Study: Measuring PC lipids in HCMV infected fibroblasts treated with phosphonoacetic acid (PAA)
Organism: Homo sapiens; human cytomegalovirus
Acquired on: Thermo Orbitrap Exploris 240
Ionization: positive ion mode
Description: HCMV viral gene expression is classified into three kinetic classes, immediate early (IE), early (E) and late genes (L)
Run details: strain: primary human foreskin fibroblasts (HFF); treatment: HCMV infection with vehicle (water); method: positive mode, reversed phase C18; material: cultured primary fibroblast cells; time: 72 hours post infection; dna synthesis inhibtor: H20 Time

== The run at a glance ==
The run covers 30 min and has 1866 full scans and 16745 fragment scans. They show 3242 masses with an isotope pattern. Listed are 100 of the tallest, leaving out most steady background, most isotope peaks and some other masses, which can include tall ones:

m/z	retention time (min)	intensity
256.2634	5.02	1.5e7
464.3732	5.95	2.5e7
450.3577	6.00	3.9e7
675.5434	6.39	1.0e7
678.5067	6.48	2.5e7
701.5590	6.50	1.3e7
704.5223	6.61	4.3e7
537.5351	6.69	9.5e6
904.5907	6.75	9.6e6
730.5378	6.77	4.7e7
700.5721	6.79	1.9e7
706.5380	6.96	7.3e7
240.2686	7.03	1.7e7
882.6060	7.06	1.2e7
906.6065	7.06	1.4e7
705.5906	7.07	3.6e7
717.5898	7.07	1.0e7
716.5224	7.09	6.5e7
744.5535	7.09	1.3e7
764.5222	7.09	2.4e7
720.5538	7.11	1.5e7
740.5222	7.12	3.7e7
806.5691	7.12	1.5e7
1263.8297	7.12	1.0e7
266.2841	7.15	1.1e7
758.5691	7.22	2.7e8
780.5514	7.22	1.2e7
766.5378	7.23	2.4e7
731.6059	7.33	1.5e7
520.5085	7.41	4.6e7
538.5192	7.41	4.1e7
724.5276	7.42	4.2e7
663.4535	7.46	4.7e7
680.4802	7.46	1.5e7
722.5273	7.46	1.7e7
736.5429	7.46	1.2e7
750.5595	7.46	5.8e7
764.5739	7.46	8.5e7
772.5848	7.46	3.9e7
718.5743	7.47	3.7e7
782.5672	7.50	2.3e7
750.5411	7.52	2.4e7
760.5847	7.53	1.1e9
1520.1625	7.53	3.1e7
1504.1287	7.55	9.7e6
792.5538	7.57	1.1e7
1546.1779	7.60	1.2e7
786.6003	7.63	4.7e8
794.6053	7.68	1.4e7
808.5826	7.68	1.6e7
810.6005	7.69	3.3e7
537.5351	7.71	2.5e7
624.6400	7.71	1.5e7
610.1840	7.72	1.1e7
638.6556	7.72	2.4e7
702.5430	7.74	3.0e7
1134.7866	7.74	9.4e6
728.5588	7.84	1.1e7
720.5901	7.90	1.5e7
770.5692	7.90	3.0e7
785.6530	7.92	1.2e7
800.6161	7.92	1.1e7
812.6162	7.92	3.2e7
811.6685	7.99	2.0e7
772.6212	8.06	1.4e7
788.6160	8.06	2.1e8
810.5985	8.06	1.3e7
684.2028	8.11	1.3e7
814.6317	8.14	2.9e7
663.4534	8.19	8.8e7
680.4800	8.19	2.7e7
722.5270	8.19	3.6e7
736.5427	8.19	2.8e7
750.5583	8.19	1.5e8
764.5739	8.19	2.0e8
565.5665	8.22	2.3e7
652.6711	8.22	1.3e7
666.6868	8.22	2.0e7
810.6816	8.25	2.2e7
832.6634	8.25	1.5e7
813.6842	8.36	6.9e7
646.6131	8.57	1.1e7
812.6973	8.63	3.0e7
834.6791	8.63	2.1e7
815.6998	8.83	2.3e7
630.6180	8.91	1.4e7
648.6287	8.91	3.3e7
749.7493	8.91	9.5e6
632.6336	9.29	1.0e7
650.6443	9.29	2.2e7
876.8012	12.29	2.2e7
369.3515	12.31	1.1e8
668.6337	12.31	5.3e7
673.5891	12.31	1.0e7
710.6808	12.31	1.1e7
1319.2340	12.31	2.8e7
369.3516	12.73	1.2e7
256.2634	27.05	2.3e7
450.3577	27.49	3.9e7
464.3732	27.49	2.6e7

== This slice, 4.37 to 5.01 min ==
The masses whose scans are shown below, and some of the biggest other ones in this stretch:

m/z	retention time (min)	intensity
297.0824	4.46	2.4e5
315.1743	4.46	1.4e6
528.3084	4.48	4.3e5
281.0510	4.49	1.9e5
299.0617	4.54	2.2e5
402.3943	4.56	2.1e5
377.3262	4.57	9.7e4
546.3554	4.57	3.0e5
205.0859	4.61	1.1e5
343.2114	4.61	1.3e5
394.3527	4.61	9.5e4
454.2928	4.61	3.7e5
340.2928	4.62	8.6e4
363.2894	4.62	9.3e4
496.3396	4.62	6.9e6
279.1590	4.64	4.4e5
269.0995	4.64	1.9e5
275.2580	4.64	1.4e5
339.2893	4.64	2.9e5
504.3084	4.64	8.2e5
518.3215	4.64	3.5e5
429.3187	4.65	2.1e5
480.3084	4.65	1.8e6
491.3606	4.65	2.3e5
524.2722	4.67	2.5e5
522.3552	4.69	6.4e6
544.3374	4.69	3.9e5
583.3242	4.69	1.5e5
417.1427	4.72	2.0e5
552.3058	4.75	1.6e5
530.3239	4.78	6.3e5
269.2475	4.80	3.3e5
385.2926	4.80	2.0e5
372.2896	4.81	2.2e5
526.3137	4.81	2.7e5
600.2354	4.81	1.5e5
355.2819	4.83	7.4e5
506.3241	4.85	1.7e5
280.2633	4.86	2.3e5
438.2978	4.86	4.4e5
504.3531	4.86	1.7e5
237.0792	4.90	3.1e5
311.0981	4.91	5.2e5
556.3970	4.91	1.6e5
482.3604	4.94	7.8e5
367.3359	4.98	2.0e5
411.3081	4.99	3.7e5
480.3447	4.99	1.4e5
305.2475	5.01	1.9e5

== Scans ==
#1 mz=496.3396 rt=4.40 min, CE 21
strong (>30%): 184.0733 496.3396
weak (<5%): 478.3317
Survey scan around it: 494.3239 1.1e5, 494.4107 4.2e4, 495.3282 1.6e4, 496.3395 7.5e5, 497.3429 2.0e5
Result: Ion formula C24H51NO7P+; adduct and structure open. (p = 1.00).
Peaks:
m/z 184.0733 C5H15NO4P+
m/z 496.3396 C24H51NO7P+ precursor

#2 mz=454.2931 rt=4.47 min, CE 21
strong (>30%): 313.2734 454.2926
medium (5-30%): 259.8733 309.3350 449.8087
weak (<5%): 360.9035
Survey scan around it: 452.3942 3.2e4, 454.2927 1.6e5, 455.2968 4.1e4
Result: Fragments are those of a lysophosphatidylethanolamine. Mass fits LPE 16:0, C21H44NO7P, as [M+H]+. Branching and the place of the chain on the backbone are not determined.
Peaks:
m/z 313.2734 C19H37O3+ (loss of C2H8NO4P)
m/z 454.2926 C21H45NO7P+ precursor

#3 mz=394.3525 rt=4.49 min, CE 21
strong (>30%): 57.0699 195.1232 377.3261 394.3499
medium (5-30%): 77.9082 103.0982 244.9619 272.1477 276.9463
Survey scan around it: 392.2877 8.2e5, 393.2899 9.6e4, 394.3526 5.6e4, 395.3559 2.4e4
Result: Precursor loses NH3 to 377.3261.

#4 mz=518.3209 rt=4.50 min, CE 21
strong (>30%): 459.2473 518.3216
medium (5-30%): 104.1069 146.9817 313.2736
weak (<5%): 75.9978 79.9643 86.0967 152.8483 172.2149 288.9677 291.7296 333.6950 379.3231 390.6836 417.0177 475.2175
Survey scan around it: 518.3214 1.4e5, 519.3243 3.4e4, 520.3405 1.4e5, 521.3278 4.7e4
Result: Likely the lipid LPC 16:0 (C24H50NO7P, [M+Na]+). (p = 0.71).
Peaks:
m/z 86.0967 C5H12N+
m/z 104.1069 C5H14NO+
m/z 146.9817 C2H5NaO4P+
m/z 313.2736 C19H37O3+
m/z 459.2473 C21H41NaO7P+ (loss of C3H9N)
m/z 518.3216 C24H50NNaO7P+ precursor

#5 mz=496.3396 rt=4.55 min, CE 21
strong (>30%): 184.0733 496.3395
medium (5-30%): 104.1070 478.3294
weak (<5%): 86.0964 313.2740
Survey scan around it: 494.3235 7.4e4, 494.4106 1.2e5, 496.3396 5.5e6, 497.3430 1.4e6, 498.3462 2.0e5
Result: Elutes with scan 4, and together they fit one molecule, C24H50NO7P, as [M+Na]+ there and [M+H]+ here. Lipid: LPC 16:0 (C24H50NO7P, [M+H]+). Branching and the place of the chain on the backbone are not determined.
Peaks:
m/z 104.1070 C5H14NO+
m/z 184.0733 C5H15NO4P+
m/z 478.3294 C24H49NO6P+ (loss of H2O)
m/z 496.3395 C24H51NO7P+ precursor

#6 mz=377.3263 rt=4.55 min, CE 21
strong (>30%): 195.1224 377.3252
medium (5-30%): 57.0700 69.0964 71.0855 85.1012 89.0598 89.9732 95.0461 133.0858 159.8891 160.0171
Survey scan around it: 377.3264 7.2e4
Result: Tentatively 2-[2-[2-(2-tridecoxyethoxy)ethoxy]ethoxy]ethanol, CCCCCCCCCCCCCOCCOCCOCCOCCO or a related isomer (C21H44O5, [M+H]+). (p = 0.55).
Peaks:
m/z 57.0700 C4H9+
m/z 71.0855 C5H11+
m/z 85.1012 C6H13+
m/z 195.1224 C8H19O5+ (loss of C13H26)
m/z 377.3252 C21H45O5+ precursor

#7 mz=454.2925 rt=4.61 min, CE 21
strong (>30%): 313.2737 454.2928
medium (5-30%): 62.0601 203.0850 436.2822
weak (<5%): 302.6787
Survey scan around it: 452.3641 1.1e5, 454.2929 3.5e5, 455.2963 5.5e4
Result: LPE 16:0, C21H44NO7P, [M+H]+; lysophosphatidylethanolamine by its class-specific fragments.
Peaks:
m/z 62.0601 C2H8NO+
m/z 313.2737 C19H37O3+ (loss of C2H8NO4P)
m/z 436.2822 C21H43NO6P+ (loss of H2O)
m/z 454.2928 C21H45NO7P+ precursor

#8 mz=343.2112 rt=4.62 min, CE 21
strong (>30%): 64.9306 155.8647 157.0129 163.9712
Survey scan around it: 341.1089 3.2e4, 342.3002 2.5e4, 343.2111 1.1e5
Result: Ion formula C18H31O6+; adduct and structure open. This scan alone may not settle the call.

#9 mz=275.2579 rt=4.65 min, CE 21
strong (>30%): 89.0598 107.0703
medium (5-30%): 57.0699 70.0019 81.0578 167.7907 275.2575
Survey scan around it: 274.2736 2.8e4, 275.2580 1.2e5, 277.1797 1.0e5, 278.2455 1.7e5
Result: C16H35O3+; most likely C16H34O3 as [M+H]+. No structure assigned. (p = 0.95).
Candidates for C16H34O3 [M+H]+, with the chance of each:
48% 2-(2-dodecoxyethoxy)ethanol, CCCCCCCCCCCCOCCOCCO
52% none of these
Peaks:
m/z 57.0699 C4H9+
m/z 107.0703 C4H11O3+ (loss of C12H24)
m/z 275.2575 C16H35O3+ precursor

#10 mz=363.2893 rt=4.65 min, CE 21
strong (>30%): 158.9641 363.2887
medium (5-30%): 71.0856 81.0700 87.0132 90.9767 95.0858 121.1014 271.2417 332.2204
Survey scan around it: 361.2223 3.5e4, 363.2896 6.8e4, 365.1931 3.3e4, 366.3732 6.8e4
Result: Tentative composition C23H39O3+. The call may need more than this one scan.

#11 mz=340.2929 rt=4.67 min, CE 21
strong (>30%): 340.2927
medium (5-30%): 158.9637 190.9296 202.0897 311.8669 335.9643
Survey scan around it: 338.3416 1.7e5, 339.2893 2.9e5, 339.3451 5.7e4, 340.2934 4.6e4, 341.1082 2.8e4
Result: Ion formula C21H39O3+; adduct and structure open. The selected precursor is its M+1 isotope peak.

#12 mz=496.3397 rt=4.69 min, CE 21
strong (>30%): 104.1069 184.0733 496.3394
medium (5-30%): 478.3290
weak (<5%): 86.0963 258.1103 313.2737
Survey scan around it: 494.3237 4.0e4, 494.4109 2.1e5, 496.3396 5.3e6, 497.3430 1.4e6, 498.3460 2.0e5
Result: Appears at about the same time as scan 4, and together they fit one molecule, C24H50NO7P, as [M+Na]+ there and [M+H]+ here. Lipid: LPC 16:0 (C24H50NO7P, [M+H]+). Branching and the place of the chain on the backbone are not determined.
Peaks:
m/z 104.1069 C5H14NO+
m/z 184.0733 C5H15NO4P+
m/z 478.3290 C24H49NO6P+ (loss of H2O)
m/z 496.3394 C24H51NO7P+ precursor

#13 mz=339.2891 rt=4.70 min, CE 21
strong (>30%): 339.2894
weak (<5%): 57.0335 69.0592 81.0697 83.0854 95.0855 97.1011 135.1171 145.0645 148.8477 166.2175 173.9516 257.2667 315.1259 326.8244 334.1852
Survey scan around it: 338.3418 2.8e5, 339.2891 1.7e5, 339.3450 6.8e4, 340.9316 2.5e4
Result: Ion formula C21H39O3+; adduct and structure open.

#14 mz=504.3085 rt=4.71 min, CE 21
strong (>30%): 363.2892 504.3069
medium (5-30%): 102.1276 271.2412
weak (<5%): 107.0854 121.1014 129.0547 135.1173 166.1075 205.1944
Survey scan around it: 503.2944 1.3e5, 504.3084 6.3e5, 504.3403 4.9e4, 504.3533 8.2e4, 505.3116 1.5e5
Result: Lipid: LPE 20:3 (C25H46NO7P, [M+H]+).
Peaks:
m/z 102.1276 C6H16N+
m/z 271.2412 C20H31+
m/z 363.2892 C23H39O3+ (loss of C2H8NO4P)
m/z 504.3069 C25H47NO7P+ precursor

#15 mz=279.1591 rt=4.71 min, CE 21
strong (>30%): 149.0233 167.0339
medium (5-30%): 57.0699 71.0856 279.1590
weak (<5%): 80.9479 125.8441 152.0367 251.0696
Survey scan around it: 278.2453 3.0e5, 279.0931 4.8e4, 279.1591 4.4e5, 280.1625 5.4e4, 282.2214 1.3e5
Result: Tentatively MEHP, CCCCC(CC)COC(=O)c1ccccc1C(=O)O (C16H22O4, [M+H]+). (p = 0.67).
Candidates for C16H22O4 [M+H]+, with the chance of each:
67% MEHP, CCCCC(CC)COC(=O)c1ccccc1C(=O)O
4% Octyl hydrogen phthalate, CCCCCCCCOC(=O)c1ccccc1C(=O)O
29% none of these
Peaks:
m/z 57.0699 C4H9+
m/z 71.0856 C5H11+
m/z 149.0233 C8H5O3+ (loss of C8H18O)
m/z 167.0339 C8H7O4+ (loss of C8H16)
m/z 279.1590 C16H23O4+ precursor

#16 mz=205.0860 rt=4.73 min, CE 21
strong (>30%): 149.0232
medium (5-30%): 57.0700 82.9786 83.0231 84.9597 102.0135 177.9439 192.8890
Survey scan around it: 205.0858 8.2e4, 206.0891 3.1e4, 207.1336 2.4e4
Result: Precursor loses C4H8 to 149.0232.

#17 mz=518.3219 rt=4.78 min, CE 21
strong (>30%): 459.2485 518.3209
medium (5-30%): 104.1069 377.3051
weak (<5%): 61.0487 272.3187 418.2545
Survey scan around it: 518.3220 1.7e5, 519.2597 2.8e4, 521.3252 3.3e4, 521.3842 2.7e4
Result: Likely the lipid LPC 16:0 (C24H50NO7P, [M+Na]+). (p = 0.78).
Peaks:
m/z 104.1069 C5H14NO+
m/z 459.2485 C21H41NaO7P+ (loss of C3H9N)
m/z 518.3209 C24H50NNaO7P+ precursor

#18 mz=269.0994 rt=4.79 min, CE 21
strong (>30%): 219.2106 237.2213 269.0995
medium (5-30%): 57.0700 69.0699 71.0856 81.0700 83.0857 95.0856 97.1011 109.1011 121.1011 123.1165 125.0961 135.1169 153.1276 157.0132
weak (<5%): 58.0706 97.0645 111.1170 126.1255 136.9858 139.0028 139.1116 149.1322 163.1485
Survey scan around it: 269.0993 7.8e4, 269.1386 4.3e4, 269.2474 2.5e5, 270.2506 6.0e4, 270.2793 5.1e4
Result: Tentative composition C17H17OS+. The call may need more than this one scan. The spectrum may be mixed.

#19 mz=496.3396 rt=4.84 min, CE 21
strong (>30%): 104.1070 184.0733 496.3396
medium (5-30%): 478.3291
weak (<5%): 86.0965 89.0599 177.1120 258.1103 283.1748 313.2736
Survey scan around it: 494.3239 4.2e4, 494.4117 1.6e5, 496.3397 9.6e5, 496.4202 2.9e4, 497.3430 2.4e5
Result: This mass peaks at the same time as that of scan 4, and the two masses fit one molecule, C24H50NO7P, as [M+Na]+ there and [M+H]+ here. Lipid: LPC 16:0 (C24H50NO7P, [M+H]+).
Peaks:
m/z 104.1070 C5H14NO+
m/z 184.0733 C5H15NO4P+
m/z 478.3291 C24H49NO6P+ (loss of H2O)
m/z 496.3396 C24H51NO7P+ precursor

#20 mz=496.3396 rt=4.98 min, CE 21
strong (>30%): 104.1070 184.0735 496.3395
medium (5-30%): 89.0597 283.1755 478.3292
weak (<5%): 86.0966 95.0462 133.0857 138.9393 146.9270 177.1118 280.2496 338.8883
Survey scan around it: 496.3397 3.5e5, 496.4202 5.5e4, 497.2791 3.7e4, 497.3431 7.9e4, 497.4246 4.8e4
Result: This mass peaks at the same time as that of scan 4, and the two masses fit one molecule, C24H50NO7P, as [M+Na]+ there and [M+H]+ here. Lipid: LPC 16:0 (C24H50NO7P, [M+H]+).
Peaks:
m/z 86.0966 C5H12N+
m/z 104.1070 C5H14NO+
m/z 184.0735 C5H15NO4P+
m/z 478.3292 C24H49NO6P+ (loss of H2O)
m/z 496.3395 C24H51NO7P+ precursor

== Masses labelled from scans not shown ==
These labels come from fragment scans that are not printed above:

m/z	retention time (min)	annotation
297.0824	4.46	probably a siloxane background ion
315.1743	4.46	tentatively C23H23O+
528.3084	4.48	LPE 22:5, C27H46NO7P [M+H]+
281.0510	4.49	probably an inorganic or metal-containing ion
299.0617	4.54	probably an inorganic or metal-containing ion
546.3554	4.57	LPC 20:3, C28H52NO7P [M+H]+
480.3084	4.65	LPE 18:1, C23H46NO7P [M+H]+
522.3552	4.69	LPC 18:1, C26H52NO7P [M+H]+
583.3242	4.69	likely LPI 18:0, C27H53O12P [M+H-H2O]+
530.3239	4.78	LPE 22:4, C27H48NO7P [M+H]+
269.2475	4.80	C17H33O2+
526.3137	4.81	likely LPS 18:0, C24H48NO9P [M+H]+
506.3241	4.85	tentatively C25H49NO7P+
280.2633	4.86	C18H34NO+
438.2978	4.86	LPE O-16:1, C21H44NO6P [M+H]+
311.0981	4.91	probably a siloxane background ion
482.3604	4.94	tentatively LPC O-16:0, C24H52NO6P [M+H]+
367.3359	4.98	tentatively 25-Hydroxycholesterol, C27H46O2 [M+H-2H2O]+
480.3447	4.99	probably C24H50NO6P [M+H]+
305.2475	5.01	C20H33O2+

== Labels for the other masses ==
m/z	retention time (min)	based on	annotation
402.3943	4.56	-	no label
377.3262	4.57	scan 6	tentatively 2-[2-[2-(2-tridecoxyethoxy)ethoxy]ethoxy]ethanol or an isomer, C21H44O5 [M+H]+, usually a lab contaminant
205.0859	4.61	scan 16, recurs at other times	no label (perhaps background, or a peak's tail)
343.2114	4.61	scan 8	probably C18H31O6+
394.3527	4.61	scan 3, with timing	probably [M+NH4]+ of the molecule that gives 377.3262 (C21H44O5), usually a lab contaminant
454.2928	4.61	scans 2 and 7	LPE 16:0, C21H44NO7P [M+H]+
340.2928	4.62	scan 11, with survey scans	probably an isotope peak of 339.2893
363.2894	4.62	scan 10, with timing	C23H39O3+, probably an in-source fragment of the molecule that gives 504.3084 (LPE 20:3)
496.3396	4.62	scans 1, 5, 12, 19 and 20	LPC 16:0, C24H50NO7P [M+H]+
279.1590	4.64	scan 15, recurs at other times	tentatively MEHP, C16H22O4 [M+H]+, usually a lab contaminant (perhaps background, or a peak's tail)
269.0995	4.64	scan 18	tentatively C17H17OS+ (the spectrum may be mixed)
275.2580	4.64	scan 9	probably C16H34O3 [M+H]+
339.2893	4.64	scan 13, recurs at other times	probably C21H39O3+ (perhaps background, or a peak's tail)
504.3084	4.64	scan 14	LPE 20:3, C25H46NO7P [M+H]+
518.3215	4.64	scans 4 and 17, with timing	probably [M+Na]+ of the molecule that gives 496.3396 (LPC 16:0)
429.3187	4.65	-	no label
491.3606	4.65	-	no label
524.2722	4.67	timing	probably [M+2Na-H]+ of the molecule that gives 480.3084 (LPE 18:1)
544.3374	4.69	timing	probably [M+Na]+ of the molecule that gives 522.3552 (LPC 18:1)
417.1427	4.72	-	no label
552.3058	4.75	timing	probably [M+Na]+ of the molecule that gives 530.3239 (LPE 22:4)
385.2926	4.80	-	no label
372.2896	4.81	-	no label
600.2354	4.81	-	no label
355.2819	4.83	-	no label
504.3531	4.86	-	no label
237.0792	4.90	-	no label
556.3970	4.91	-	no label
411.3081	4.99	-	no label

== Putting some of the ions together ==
- At 4.57 min, 2 masses probably come from one molecule, tentatively 2-[2-[2-(2-tridecoxyethoxy)ethoxy]ethoxy]ethanol or an isomer (C21H44O5), usually a lab contaminant: 377.3262 [M+H]+ and 394.3527 [M+NH4]+.
- At 4.62 min, 2 masses probably come from one molecule, LPC 16:0 (C24H50NO7P): 496.3396 [M+H]+ and 518.3215 [M+Na]+.
- At 4.64 min, 2 masses probably come from one molecule, LPE 20:3 (C25H46NO7P): 504.3084 [M+H]+ and 363.2894 fragment.
- At 4.65 min, 2 masses probably come from one molecule, LPE 18:1 (C23H46NO7P): 480.3084 [M+H]+ and 524.2722 [M+2Na-H]+.
- At 4.69 min, 2 masses probably come from one molecule, LPC 18:1 (C26H52NO7P): 522.3552 [M+H]+ and 544.3374 [M+Na]+.
- At 4.78 min, 2 masses probably come from one molecule, LPE 22:4 (C27H48NO7P): 530.3239 [M+H]+ and 552.3058 [M+Na]+.